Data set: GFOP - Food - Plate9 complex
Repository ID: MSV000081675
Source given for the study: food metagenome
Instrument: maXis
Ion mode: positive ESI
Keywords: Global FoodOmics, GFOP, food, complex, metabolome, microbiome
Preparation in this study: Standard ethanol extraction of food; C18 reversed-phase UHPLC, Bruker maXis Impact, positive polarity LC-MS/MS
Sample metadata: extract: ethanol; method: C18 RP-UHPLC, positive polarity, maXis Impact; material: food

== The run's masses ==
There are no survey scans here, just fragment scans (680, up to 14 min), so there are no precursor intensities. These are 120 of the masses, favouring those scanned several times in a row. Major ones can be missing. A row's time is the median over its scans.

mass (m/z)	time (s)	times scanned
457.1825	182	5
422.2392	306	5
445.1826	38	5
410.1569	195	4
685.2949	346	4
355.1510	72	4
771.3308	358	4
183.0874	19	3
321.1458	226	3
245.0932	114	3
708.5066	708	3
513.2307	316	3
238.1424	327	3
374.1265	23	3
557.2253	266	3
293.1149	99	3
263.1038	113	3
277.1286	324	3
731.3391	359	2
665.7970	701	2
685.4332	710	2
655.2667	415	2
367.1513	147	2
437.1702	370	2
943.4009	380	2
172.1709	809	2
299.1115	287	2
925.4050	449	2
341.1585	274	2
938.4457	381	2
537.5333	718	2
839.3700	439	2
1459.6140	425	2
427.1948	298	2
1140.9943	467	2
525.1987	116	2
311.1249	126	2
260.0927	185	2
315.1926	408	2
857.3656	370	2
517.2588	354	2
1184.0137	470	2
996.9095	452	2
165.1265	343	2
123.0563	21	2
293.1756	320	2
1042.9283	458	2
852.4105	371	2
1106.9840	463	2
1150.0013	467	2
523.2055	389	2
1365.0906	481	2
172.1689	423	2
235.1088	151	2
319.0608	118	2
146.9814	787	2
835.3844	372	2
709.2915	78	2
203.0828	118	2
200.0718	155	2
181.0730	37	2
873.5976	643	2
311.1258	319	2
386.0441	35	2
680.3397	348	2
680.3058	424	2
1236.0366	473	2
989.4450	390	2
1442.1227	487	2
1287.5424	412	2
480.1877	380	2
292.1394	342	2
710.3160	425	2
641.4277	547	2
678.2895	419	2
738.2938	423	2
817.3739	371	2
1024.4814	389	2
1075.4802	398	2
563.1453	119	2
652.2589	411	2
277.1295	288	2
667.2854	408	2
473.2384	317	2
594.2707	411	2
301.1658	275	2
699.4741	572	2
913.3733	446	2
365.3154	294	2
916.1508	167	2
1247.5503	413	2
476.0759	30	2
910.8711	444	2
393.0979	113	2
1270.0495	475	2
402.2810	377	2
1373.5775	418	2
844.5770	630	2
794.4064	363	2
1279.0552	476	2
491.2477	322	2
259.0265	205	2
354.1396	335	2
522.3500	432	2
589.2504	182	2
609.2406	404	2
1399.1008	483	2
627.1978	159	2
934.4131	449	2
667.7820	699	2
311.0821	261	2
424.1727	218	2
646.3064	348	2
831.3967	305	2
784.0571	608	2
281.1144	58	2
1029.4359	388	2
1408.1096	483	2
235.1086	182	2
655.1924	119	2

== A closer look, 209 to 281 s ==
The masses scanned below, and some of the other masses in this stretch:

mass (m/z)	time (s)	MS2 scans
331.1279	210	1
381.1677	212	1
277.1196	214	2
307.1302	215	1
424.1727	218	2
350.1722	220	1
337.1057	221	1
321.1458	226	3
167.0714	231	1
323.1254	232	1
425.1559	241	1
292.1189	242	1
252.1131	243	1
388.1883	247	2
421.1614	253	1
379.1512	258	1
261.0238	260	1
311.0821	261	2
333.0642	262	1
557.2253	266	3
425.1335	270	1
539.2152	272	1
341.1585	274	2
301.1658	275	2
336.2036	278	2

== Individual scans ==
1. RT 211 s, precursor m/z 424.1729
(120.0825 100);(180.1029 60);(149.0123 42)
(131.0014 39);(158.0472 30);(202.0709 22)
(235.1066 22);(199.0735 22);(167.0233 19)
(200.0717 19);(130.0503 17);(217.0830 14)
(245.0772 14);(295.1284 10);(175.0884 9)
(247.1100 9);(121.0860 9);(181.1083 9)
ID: Neutral losses: C5H7NO3 to 295.1284. No formula scored well. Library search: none. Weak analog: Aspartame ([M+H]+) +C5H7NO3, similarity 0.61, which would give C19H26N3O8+.

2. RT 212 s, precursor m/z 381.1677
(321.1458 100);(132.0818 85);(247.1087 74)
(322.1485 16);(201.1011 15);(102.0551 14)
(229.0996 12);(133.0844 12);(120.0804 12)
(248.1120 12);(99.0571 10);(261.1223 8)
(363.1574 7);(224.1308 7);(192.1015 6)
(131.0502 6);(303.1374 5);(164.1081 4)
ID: Neutral losses: C2H4O2 to 321.1458, C6H12O6 to 201.1011. Tentative formulas, best first: C18H25N2O7+, score 0.74. The first would be C18H24N2O7 as [M+H]+. Assuming C18H25N2O7+: peaks explained: 363.1574 C18H23N2O6+, 321.1458 C16H21N2O5+, 303.1374 C16H19N2O4+, 247.1087 C13H15N2O3+, 229.0996 C13H13N2O2+, 224.1308 C12H18NO3+, 192.1015 C11H14NO2+, 164.1081 C10H14NO+, 132.0818 C9H10N+, 131.0502 C9H7O+, 120.0804 C8H10N+, 102.0551 C4H8NO2+, 99.0571 C4H7N2O+. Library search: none.

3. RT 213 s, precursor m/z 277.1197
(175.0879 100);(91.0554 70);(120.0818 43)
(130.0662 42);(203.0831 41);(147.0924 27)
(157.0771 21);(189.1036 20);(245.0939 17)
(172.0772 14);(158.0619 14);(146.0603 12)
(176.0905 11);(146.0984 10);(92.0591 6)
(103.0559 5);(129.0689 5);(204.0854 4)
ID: Tentatively methyl 2-[(2S,5S)-5-benzyl-3,6-dioxopiperazin-2-yl]acetate, COC(=O)CC1NC(=O)C(Cc2ccccc2)NC1=O or a related isomer (C14H16N2O4, [M+H]+). Likely class: Carboxylic acids and derivatives.
Peak assignments: 245.0939 C13H13N2O3+ (loss of CH4O); 203.0831 C11H11N2O2+ (loss of C3H6O2); 189.1036 C11H13N2O+ (loss of C3H4O3); 175.0879 C10H11N2O+ (loss of C4H6O3); 172.0772 C11H10NO+ (loss of C3H7NO3); 158.0619 C10H8NO+ (loss of C4H9NO3); 157.0771 C10H9N2+ (loss of C4H8O4); 147.0924 C9H11N2+ (loss of C5H6O4); 146.0984 C10H12N+ (loss of C4H5NO4); 146.0603 C9H8NO+ (loss of C5H9NO3); 130.0662 C9H8N+ (loss of C5H9NO4); 129.0689 C10H9+ (loss of C4H8N2O4); 120.0818 C8H10N+ (loss of C6H7NO4); 103.0559 C8H7+ (loss of C6H10N2O4); 91.0554 C7H7+ (loss of C7H10N2O4)

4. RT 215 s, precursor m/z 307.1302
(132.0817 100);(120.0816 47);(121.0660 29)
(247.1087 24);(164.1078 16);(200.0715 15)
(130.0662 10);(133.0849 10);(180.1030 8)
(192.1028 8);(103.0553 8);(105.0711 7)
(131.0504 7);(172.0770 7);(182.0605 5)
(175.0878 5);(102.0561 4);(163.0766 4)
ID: Ion C15H19N2O5+, likely [M+H]+ of C15H18N2O5; structure open. Likely class: Carboxylic acids and derivatives.
Peak assignments: 247.1087 C13H15N2O3+ (loss of C2H4O2); 200.0715 C12H10NO2+ (loss of C3H9NO3); 192.1028 C11H14NO2+ (loss of C4H5NO3); 182.0605 C12H8NO+; 180.1030 C10H14NO2+ (loss of C5H5NO3); 175.0878 C10H11N2O+ (loss of C5H8O4); 172.0770 C11H10NO+ (loss of C4H9NO4); 164.1078 C10H14NO+ (loss of C5H5NO4); 132.0817 C9H10N+ (loss of C6H9NO5); 131.0504 C9H7O+ (loss of C6H12N2O4); 130.0662 C9H8N+ (loss of C6H11NO5); 121.0660 C8H9O+ (loss of C7H10N2O4); 120.0816 C8H10N+ (loss of C7H9NO5); 105.0711 C8H9+; 103.0553 C8H7+; 102.0561 C4H8NO2+

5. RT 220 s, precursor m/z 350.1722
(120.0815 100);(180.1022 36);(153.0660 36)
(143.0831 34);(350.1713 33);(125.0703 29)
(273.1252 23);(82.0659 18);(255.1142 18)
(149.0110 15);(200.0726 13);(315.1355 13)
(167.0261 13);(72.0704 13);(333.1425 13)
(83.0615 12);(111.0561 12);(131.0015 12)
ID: Best ion formula, uncertain: C17H24N3O5+.
Peak assignments: 350.1713 precursor; 333.1425 C17H21N2O5+ (loss of NH3); 315.1355 C17H19N2O4+ (loss of H2O + NH3); 273.1252 C15H17N2O3+ (loss of C2H7NO2); 255.1142 C15H15N2O2+; 200.0726 C12H10NO2+ (loss of C5H14N2O3); 180.1022 C10H14NO2+ (loss of C7H10N2O3); 153.0660 C7H9N2O2+ (loss of C10H15NO3); 143.0831 C6H11N2O2+; 125.0703 C6H9N2O+; 120.0815 C8H10N+; 111.0561 C5H7N2O+; 83.0615 C4H7N2+; 82.0659 C5H8N+

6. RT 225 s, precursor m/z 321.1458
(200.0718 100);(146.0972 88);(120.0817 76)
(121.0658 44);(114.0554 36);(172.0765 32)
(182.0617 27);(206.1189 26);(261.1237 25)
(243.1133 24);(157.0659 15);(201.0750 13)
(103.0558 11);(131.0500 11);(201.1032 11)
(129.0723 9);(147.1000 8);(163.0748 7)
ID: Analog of Aspartame (COC(=O)C(Cc1ccccc1)NC(=O)C(N)CC(=O)O); mass difference +26.0157, +C2H2. Formula C16H20N2O5, [M+H]+. The formula is firmer than the structure.
Peak assignments: 261.1237 C14H17N2O3+ (loss of C2H4O2); 243.1133 C14H15N2O2+ (loss of C2H6O3); 206.1189 C12H16NO2+ (loss of C4H5NO3); 201.1032 C12H13N2O+ (loss of C4H8O4); 200.0718 C12H10NO2+ (loss of C4H11NO3); 172.0765 C11H10NO+ (loss of C5H11NO4); 163.0748 C10H11O2+ (loss of C6H10N2O3); 157.0659 C11H9O+ (loss of C5H12N2O4); 146.0972 C10H12N+ (loss of C6H9NO5); 131.0500 C9H7O+ (loss of C7H14N2O4); 129.0723 C10H9+ (loss of C6H12N2O5); 121.0658 C8H9O+; 120.0817 C8H10N+; 114.0554 C5H8NO2+; 103.0558 C8H7+

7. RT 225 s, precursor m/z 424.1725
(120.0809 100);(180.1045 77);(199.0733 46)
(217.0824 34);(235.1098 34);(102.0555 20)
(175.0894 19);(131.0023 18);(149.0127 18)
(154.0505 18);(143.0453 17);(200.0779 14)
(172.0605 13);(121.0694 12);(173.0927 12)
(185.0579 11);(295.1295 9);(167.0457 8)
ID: Ion C19H26N3O8+, likely [M+H]+ of C19H25N3O8; structure open.
Candidates for C19H25N3O8 [M+H]+, with the chance of each: COC(=O)CC(N)C(=O)NC(CC(=O)O)C(=O)NC(Cc1ccccc1)C(=O)OC (in silico) (0.19); COC(=O)C(Cc1ccccc1)NC(=O)C(CC(=O)O)NC(=O)C(N)C(C)C(=O)O (0.08); other (0.73)
Peak assignments: 295.1295 C14H19N2O5+ (loss of C5H7NO3); 235.1098 C12H15N2O3+ (loss of C7H11NO5); 217.0824 C8H13N2O5+; 199.0733 C8H11N2O4+; 185.0579 C7H9N2O4+; 180.1045 C10H14NO2+; 175.0894 C10H11N2O+; 173.0927 C7H13N2O3+; 172.0605 C7H10NO4+; 167.0457 C7H7N2O3+; 154.0505 C7H8NO3+; 143.0453 C5H7N2O3+; 120.0809 C8H10N+; 102.0555 C4H8NO2+

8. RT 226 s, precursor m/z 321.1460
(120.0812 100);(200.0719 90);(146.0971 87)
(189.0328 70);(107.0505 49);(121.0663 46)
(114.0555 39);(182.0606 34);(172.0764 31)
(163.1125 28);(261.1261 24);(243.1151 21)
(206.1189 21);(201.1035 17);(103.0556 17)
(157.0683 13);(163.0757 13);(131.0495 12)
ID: Ion C16H21N2O5+, likely [M+H]+ of C16H20N2O5; structure open. Likely class: Carboxylic acids and derivatives.
Peak assignments: 261.1261 C14H17N2O3+ (loss of C2H4O2); 243.1151 C14H15N2O2+ (loss of C2H6O3); 206.1189 C12H16NO2+ (loss of C4H5NO3); 201.1035 C12H13N2O+ (loss of C4H8O4); 200.0719 C12H10NO2+ (loss of C4H11NO3); 172.0764 C11H10NO+ (loss of C5H11NO4); 163.1125 C11H15O+ (loss of C5H6N2O4); 163.0757 C10H11O2+ (loss of C6H10N2O3); 146.0971 C10H12N+ (loss of C6H9NO5); 131.0495 C9H7O+ (loss of C7H14N2O4); 121.0663 C8H9O+; 120.0812 C8H10N+; 114.0555 C5H8NO2+; 107.0505 C7H7O+; 103.0556 C8H7+

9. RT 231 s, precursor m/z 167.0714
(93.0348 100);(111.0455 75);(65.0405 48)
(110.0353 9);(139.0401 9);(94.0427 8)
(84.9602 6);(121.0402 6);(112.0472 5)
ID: Likely 3-Ethoxy-4-hydroxybenzaldehyde, CCOc1cc(C=O)ccc1O (C9H10O3, [M+H]+). Likely class: Organooxygen compounds.
Candidates for C9H10O3 [M+H]+, with the chance of each: 3-Ethoxy-4-hydroxybenzaldehyde, CCOc1cc(C=O)ccc1O (0.81); other (0.19)
Peak assignments: 139.0401 C7H7O3+ (loss of C2H4); 111.0455 C6H7O2+ (loss of C3H4O); 93.0348 C6H5O+ (loss of C3H6O2); 65.0405 C5H5+ (loss of C4H6O3)

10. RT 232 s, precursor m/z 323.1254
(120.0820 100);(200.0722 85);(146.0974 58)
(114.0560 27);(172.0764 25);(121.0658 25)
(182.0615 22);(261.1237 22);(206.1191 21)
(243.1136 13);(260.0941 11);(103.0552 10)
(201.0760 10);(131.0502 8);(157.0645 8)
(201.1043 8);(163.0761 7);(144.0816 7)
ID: Ion C15H19N2O6+, likely [M+H]+ of C15H18N2O6; structure open. Likely class: Carboxylic acids and derivatives.
Candidates for C15H18N2O6 [M+H]+, with the chance of each: COC(=O)C(Cc1ccccc1)NC(=O)C(CC(=O)O)NC=O (0.45); other (0.55)
Peak assignments: 261.1237 C14H17N2O3+ (loss of CH2O3); 260.0941 C14H14NO4+ (loss of CH5NO2); 243.1136 C14H15N2O2+ (loss of CH4O4); 206.1191 C12H16NO2+ (loss of C3H3NO4); 201.1043 C12H13N2O+ (loss of C3H6O5); 200.0722 C12H10NO2+ (loss of C3H9NO4); 182.0615 C12H8NO+; 172.0764 C11H10NO+ (loss of C4H9NO5); 163.0761 C10H11O2+ (loss of C5H8N2O4); 157.0645 C11H9O+ (loss of C4H10N2O5); 146.0974 C10H12N+ (loss of C5H7NO6); 144.0816 C10H10N+ (loss of C5H9NO6); 131.0502 C9H7O+ (loss of C6H12N2O5); 121.0658 C8H9O+; 120.0820 C8H10N+; 114.0560 C5H8NO2+; 103.0552 C8H7+

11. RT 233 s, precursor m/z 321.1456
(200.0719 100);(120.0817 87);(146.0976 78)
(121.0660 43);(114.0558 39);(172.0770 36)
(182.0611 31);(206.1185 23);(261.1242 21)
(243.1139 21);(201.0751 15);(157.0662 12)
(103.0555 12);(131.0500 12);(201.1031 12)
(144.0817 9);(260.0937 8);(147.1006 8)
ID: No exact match. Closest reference: Aspartame, COC(=O)C(Cc1ccccc1)NC(=O)C(N)CC(=O)O ([M+H]+ 295.1288), shifted by +26.0157 (+C2H2). So [M+H]+ of C16H20N2O5. Most simply C2H2 more (two carbons and a double bond), position undetermined. The formula is firmer than the structure.
Peak assignments: 261.1242 C14H17N2O3+ (loss of C2H4O2); 260.0937 C14H14NO4+ (loss of C2H7NO); 243.1139 C14H15N2O2+ (loss of C2H6O3); 206.1185 C12H16NO2+ (loss of C4H5NO3); 201.1031 C12H13N2O+ (loss of C4H8O4); 200.0719 C12H10NO2+ (loss of C4H11NO3); 172.0770 C11H10NO+ (loss of C5H11NO4); 157.0662 C11H9O+ (loss of C5H12N2O4); 146.0976 C10H12N+ (loss of C6H9NO5); 144.0817 C10H10N+ (loss of C6H11NO5); 131.0500 C9H7O+ (loss of C7H14N2O4); 121.0660 C8H9O+; 120.0817 C8H10N+; 114.0558 C5H8NO2+; 103.0555 C8H7+

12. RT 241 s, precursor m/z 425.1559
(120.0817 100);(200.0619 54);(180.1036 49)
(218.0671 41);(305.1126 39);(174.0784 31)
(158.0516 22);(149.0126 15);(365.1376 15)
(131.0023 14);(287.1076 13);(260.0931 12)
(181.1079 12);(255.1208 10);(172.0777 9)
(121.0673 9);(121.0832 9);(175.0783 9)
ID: Neutral losses: C2H4O2 to 365.1376. No formula scored well. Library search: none. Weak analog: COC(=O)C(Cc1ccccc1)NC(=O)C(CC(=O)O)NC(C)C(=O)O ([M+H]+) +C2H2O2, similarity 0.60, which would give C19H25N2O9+.

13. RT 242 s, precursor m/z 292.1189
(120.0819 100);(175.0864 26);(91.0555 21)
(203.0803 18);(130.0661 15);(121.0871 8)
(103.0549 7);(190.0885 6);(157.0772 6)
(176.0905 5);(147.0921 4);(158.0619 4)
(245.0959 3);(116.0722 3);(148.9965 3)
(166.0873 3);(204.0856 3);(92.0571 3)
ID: Neutral losses: C6H10O5 to 130.0661. Small ions: 120.0819 C8H10N+. Possible markers: 120.0819 (phenylalanine immonium). No formula scored well. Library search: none.

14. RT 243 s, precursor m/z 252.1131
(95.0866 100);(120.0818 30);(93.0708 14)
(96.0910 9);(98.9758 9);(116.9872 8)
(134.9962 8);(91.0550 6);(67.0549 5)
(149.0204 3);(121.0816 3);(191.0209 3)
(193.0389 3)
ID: Small ions: 120.0818 C8H10N+, 95.0866 C7H11+, 93.0708 C7H9+. Possible markers: 120.0818 (phenylalanine immonium). No formula scored well. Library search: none.

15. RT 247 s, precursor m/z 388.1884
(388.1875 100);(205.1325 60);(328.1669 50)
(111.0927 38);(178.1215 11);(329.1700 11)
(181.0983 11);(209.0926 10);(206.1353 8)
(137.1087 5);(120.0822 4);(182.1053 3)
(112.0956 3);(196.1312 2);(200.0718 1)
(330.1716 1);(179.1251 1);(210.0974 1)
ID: Neutral losses: C2H4O2 to 328.1669. Small ions: 137.1087 C8H13N2+, 111.0927 C6H11N2+. No formula scored well. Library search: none.

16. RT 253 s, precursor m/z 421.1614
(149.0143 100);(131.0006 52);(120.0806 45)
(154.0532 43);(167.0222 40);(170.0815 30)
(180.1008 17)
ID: No formula scored well. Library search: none.

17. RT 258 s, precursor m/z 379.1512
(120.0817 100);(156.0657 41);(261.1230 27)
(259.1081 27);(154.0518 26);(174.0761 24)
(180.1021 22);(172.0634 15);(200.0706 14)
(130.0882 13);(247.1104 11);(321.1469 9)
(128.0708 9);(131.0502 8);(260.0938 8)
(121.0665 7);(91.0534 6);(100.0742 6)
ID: Ion C18H23N2O7+, likely [M+H]+ of C18H22N2O7; structure open. Likely class: Carboxylic acids and derivatives.
Candidates for C18H22N2O7 [M+H]+, with the chance of each: COC(=O)C(Cc1ccccc1)NC(=O)C(CC(=O)O)NC(=O)CC(C)=O (0.20); COC(=O)C(Cc1ccccc1)NC(=O)C(N)C(C(=O)O)C(=O)CC(C)=O (0.11); other (0.69)
Peak assignments: 321.1469 C16H21N2O5+ (loss of C2H2O2); 261.1230 C14H17N2O3+ (loss of C4H6O4); 260.0938 C14H14NO4+ (loss of C4H9NO3); 259.1081 C14H15N2O3+ (loss of C4H8O4); 247.1104 C13H15N2O3+ (loss of C5H8O4); 200.0706 C12H10NO2+ (loss of C6H13NO5); 180.1021 C10H14NO2+ (loss of C8H9NO5); 174.0761 C7H12NO4+; 156.0657 C7H10NO3+; 154.0518 C7H8NO3+; 131.0502 C9H7O+; 130.0882 C6H12NO2+; 128.0708 C6H10NO2+; 121.0665 C8H9O+; 120.0817 C8H10N+; 91.0534 C7H7+

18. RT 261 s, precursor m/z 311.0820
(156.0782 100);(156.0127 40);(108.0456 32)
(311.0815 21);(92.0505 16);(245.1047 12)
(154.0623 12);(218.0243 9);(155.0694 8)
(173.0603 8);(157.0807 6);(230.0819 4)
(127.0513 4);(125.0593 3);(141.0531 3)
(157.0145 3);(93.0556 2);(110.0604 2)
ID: Likely Sulfadimethoxine, COc1cc(NS(=O)(=O)c2ccc(N)cc2)nc(OC)n1 (C12H14N4O4S, [M+H]+). Likely class: Benzene and substituted derivatives.
Candidates for C12H14N4O4S [M+H]+, with the chance of each: Sulfadimethoxine, COc1cc(NS(=O)(=O)c2ccc(N)cc2)nc(OC)n1 (0.79); sulphamoprine, COc1cc(OC)nc(NS(=O)(=O)c2ccc(N)cc2)n1 (0.09); Sulfadoxine, COc1ncnc(NS(=O)(=O)c2ccc(N)cc2)c1OC (0.05); other (0.07)
Peak assignments: 311.0815 precursor; 245.1047 C12H13N4O2+ (loss of H2O2S); 218.0243 C6H8N3O4S+ from *S(=O)(=O)Nc1cc(OC)nc(OC)n1; 156.0782 C6H10N3O2+ from *Nc1cc(OC)nc(OC)n1; 156.0127 C6H6NO2S+ from *S(=O)(=O)c1ccc(N)cc1; 154.0623 C6H8N3O2+ from *Nc1cc(OC)nc(OC)n1; 108.0456 C6H6NO+; 92.0505 C6H6N+ from *c1ccc(N)cc1

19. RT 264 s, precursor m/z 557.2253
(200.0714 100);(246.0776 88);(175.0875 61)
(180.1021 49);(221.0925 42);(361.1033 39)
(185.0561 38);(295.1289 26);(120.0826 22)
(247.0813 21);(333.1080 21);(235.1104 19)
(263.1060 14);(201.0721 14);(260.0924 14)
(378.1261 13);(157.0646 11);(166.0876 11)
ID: Ion C27H33N4O9+, likely [M+H]+ of C27H32N4O9; structure open. Likely class: Polypeptides. A better scan would help confirm this.
Candidates for C27H32N4O9 [M+H]+, with the chance of each: COC(=O)C(Cc1ccccc1)NC(=O)C(CC(=O)O)NC(=O)C(Cc1ccccc1)NC(=O)C(N)CC(=O)O (in silico) (0.13); other (0.87)
Peak assignments: 378.1261 C24H16N3O2+; 260.0924 C14H14NO4+; 246.0776 C13H12NO4+; 221.0925 C11H13N2O3+; 200.0714 C12H10NO2+; 185.0561 C7H9N2O4+; 180.1021 C10H14NO2+; 175.0875 C10H11N2O+; 166.0876 C9H12NO2+; 157.0646 C11H9O+; 120.0826 C8H10N+

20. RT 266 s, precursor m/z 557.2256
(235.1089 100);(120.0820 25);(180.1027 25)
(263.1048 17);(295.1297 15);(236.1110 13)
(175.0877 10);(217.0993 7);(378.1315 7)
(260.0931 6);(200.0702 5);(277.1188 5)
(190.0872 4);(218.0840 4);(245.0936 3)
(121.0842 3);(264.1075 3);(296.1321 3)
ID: Ion C27H33N4O9+, likely [M+H]+ of C27H32N4O9; structure open. Likely class: Polypeptides.
Candidates for C27H32N4O9 [M+H]+, with the chance of each: COC(=O)C(Cc1ccccc1)NC(=O)C(CC(=O)O)NC(=O)C(Cc1ccccc1)NC(=O)C(N)CC(=O)O (in silico) (0.15); other (0.85)
Peak assignments: 263.1048 C13H15N2O4+; 260.0931 C14H14NO4+; 235.1089 C12H15N2O3+; 217.0993 C12H13N2O2+; 190.0872 C11H12NO2+; 180.1027 C10H14NO2+; 175.0877 C10H11N2O+; 120.0820 C8H10N+

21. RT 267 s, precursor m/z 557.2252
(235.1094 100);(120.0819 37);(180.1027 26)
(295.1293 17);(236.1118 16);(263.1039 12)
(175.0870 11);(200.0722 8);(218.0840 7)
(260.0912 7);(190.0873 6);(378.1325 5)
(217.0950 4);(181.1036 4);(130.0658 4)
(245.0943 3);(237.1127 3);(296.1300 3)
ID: Ion C27H33N4O9+, likely [M+H]+ of C27H32N4O9; structure open. Likely class: Polypeptides.
Candidates for C27H32N4O9 [M+H]+, with the chance of each: COC(=O)C(Cc1ccccc1)NC(=O)C(CC(=O)O)NC(=O)C(Cc1ccccc1)NC(=O)C(N)CC(=O)O (in silico) (0.15); other (0.85)
Peak assignments: 263.1039 C13H15N2O4+; 235.1094 C12H15N2O3+; 218.0840 C12H12NO3+; 217.0950 C7H13N4O4+; 200.0722 C12H10NO2+; 190.0873 C11H12NO2+; 180.1027 C10H14NO2+; 175.0870 C10H11N2O+; 120.0819 C8H10N+

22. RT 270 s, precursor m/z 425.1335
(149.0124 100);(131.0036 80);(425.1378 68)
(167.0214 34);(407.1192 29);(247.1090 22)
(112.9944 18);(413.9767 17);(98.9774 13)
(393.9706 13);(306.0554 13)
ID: Tentative formulas, best first: C18H25N4O4S2+, score 0.09. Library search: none.

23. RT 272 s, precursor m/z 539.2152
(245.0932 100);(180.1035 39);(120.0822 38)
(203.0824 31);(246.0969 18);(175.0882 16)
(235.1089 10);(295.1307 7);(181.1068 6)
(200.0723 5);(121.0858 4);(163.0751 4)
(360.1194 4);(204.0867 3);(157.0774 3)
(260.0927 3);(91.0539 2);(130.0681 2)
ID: Composition C27H31N4O8+; not identified further. Another ion of the same compound would help confirm this.
Peak assignments: 295.1307 C14H19N2O5+; 245.0932 C13H13N2O3+; 235.1089 C12H15N2O3+; 203.0824 C11H11N2O2+; 200.0723 C12H10NO2+; 180.1035 C10H14NO2+; 175.0882 C10H11N2O+; 120.0822 C8H10N+

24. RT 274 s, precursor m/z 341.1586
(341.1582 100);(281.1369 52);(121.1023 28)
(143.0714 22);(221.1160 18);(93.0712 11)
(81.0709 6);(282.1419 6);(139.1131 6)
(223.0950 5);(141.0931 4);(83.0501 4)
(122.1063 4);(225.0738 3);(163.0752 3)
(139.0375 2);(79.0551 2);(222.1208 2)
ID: Ion C15H26NaO7+, likely [M+Na]+ of C15H26O7; structure open.
Peak assignments: 341.1582 precursor; 281.1369 C13H22NaO5+ (loss of C2H4O2); 225.0738 C9H14NaO5+ (loss of C6H12O2); 223.0950 C10H16NaO4+ (loss of C5H10O3); 143.0714 C7H11O3+ (loss of C8H15NaO4); 141.0931 C8H13O2+; 139.1131 C9H15O+; 139.0375 C5H8NaO3+; 121.1023 C9H13+; 93.0712 C7H9+; 83.0501 C5H7O+; 81.0709 C6H9+; 79.0551 C6H7+

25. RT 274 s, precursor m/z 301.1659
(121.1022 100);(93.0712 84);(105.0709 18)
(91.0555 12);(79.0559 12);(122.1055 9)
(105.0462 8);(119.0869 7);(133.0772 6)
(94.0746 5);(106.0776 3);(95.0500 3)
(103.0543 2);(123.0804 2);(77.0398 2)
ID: Elutes with scan 24, and together they fit one molecule, C15H26O7, as [M+Na]+ there and [M+H-H2O]+ here. That would make the ion C15H25O6+.
Peak assignments: 121.1022 C9H13+ (loss of C6H12O6); 119.0869 C9H11+ (loss of C6H14O6); 105.0709 C8H9+ (loss of C7H16O6); 93.0712 C7H9+; 91.0555 C7H7+; 79.0559 C6H7+

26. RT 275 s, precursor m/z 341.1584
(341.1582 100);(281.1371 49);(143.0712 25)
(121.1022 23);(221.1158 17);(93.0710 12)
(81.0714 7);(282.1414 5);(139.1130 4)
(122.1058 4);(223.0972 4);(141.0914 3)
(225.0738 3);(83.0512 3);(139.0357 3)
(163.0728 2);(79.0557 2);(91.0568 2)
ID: Ion C15H26NaO7+, likely [M+Na]+ of C15H26O7; structure open.
Peak assignments: 341.1582 precursor; 281.1371 C13H22NaO5+ (loss of C2H4O2); 225.0738 C9H14NaO5+ (loss of C6H12O2); 163.0728 C8H12NaO2+ (loss of C7H14O5); 143.0712 C7H11O3+ (loss of C8H15NaO4); 141.0914 C8H13O2+; 139.1130 C9H15O+; 139.0357 C5H8NaO3+; 121.1022 C9H13+; 93.0710 C7H9+; 83.0512 C5H7O+; 81.0714 C6H9+; 79.0557 C6H7+

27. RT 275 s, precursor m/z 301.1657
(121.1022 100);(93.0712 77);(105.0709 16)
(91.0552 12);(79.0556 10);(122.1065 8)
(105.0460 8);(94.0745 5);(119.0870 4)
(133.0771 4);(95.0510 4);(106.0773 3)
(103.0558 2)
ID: Comes out with scan 24, and the two masses fit one molecule, C15H26O7, as [M+Na]+ there and [M+H-H2O]+ here. So this ion is probably C15H25O6+.
Peak assignments: 121.1022 C9H13+ (loss of C6H12O6); 105.0709 C8H9+ (loss of C7H16O6); 93.0712 C7H9+; 91.0552 C7H7+; 79.0556 C6H7+

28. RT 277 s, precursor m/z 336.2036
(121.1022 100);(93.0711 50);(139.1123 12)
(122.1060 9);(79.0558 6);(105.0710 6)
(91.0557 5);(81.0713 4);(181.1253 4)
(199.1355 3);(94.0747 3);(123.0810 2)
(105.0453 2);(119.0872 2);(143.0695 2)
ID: Comes out with scan 24, and together they fit one molecule, C15H26O7, as [M+Na]+ there and [M+NH4]+ here. That would make the ion C15H30NO7+.
Peak assignments: 139.1123 C9H15O+ (loss of C6H15NO6); 121.1022 C9H13+; 105.0710 C8H9+; 93.0711 C7H9+; 91.0557 C7H7+; 79.0558 C6H7+

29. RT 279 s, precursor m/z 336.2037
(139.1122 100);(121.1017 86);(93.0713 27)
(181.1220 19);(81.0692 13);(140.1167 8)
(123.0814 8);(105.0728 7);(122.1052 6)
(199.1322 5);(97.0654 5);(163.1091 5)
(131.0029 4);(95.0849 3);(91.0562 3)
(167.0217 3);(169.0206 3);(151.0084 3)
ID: Elutes with scan 24, and the two masses fit one molecule, C15H26O7, as [M+Na]+ there and [M+NH4]+ here. The ion is then C15H30NO7+.
Peak assignments: 199.1322 C11H19O3+ (loss of C4H11NO4); 181.1220 C11H17O2+; 139.1122 C9H15O+ (loss of C6H15NO6); 123.0814 C8H11O+; 121.1017 C9H13+; 97.0654 C6H9O+; 93.0713 C7H9+; 81.0692 C6H9+

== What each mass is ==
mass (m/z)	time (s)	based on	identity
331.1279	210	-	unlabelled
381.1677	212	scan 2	unlabelled
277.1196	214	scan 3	tentatively methyl 2-[(2S,5S)-5-benzyl-3,6-dioxopiperazin-2-yl]acetate or an isomer, C14H16N2O4 [M+H]+
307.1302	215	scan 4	probably C15H18N2O5 [M+H]+
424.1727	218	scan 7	probably C19H25N3O8 [M+H]+
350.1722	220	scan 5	tentatively C17H24N3O5+
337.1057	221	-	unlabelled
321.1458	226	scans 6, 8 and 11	probably C16H20N2O5 [M+H]+
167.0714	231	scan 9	likely 3-Ethoxy-4-hydroxybenzaldehyde, C9H10O3 [M+H]+
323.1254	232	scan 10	probably C15H18N2O6 [M+H]+
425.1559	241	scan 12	unlabelled
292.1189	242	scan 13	unlabelled
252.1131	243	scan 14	unlabelled
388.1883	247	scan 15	unlabelled
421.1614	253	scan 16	unlabelled
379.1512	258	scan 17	probably C18H22N2O7 [M+H]+
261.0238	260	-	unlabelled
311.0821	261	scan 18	likely Sulfadimethoxine, C12H14N4O4S [M+H]+, often an added standard
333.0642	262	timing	probably [M+Na]+ of the molecule that gives 311.0821 (likely Sulfadimethoxine), often an added standard
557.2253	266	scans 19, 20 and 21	probably C27H32N4O9 [M+H]+
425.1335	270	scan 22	unlabelled
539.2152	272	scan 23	probably C27H31N4O8+
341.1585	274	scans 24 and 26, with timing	probably [M+Na]+ of the molecule that gives 336.2036 (C15H26O7)
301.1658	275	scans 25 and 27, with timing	probably [M+H-H2O]+ of the molecule that gives 336.2036 (C15H26O7)
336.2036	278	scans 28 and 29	probably C15H26O7 [M+NH4]+

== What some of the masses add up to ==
- At 261 s, 2 masses probably come from one molecule, likely Sulfadimethoxine (C12H14N4O4S), often an added standard: 311.0821 [M+H]+ and 333.0642 [M+Na]+.
- At 278 s, 3 masses probably come from one molecule, C15H26O7: 336.2036 [M+NH4]+, 341.1585 [M+Na]+ and 301.1658 [M+H-H2O]+.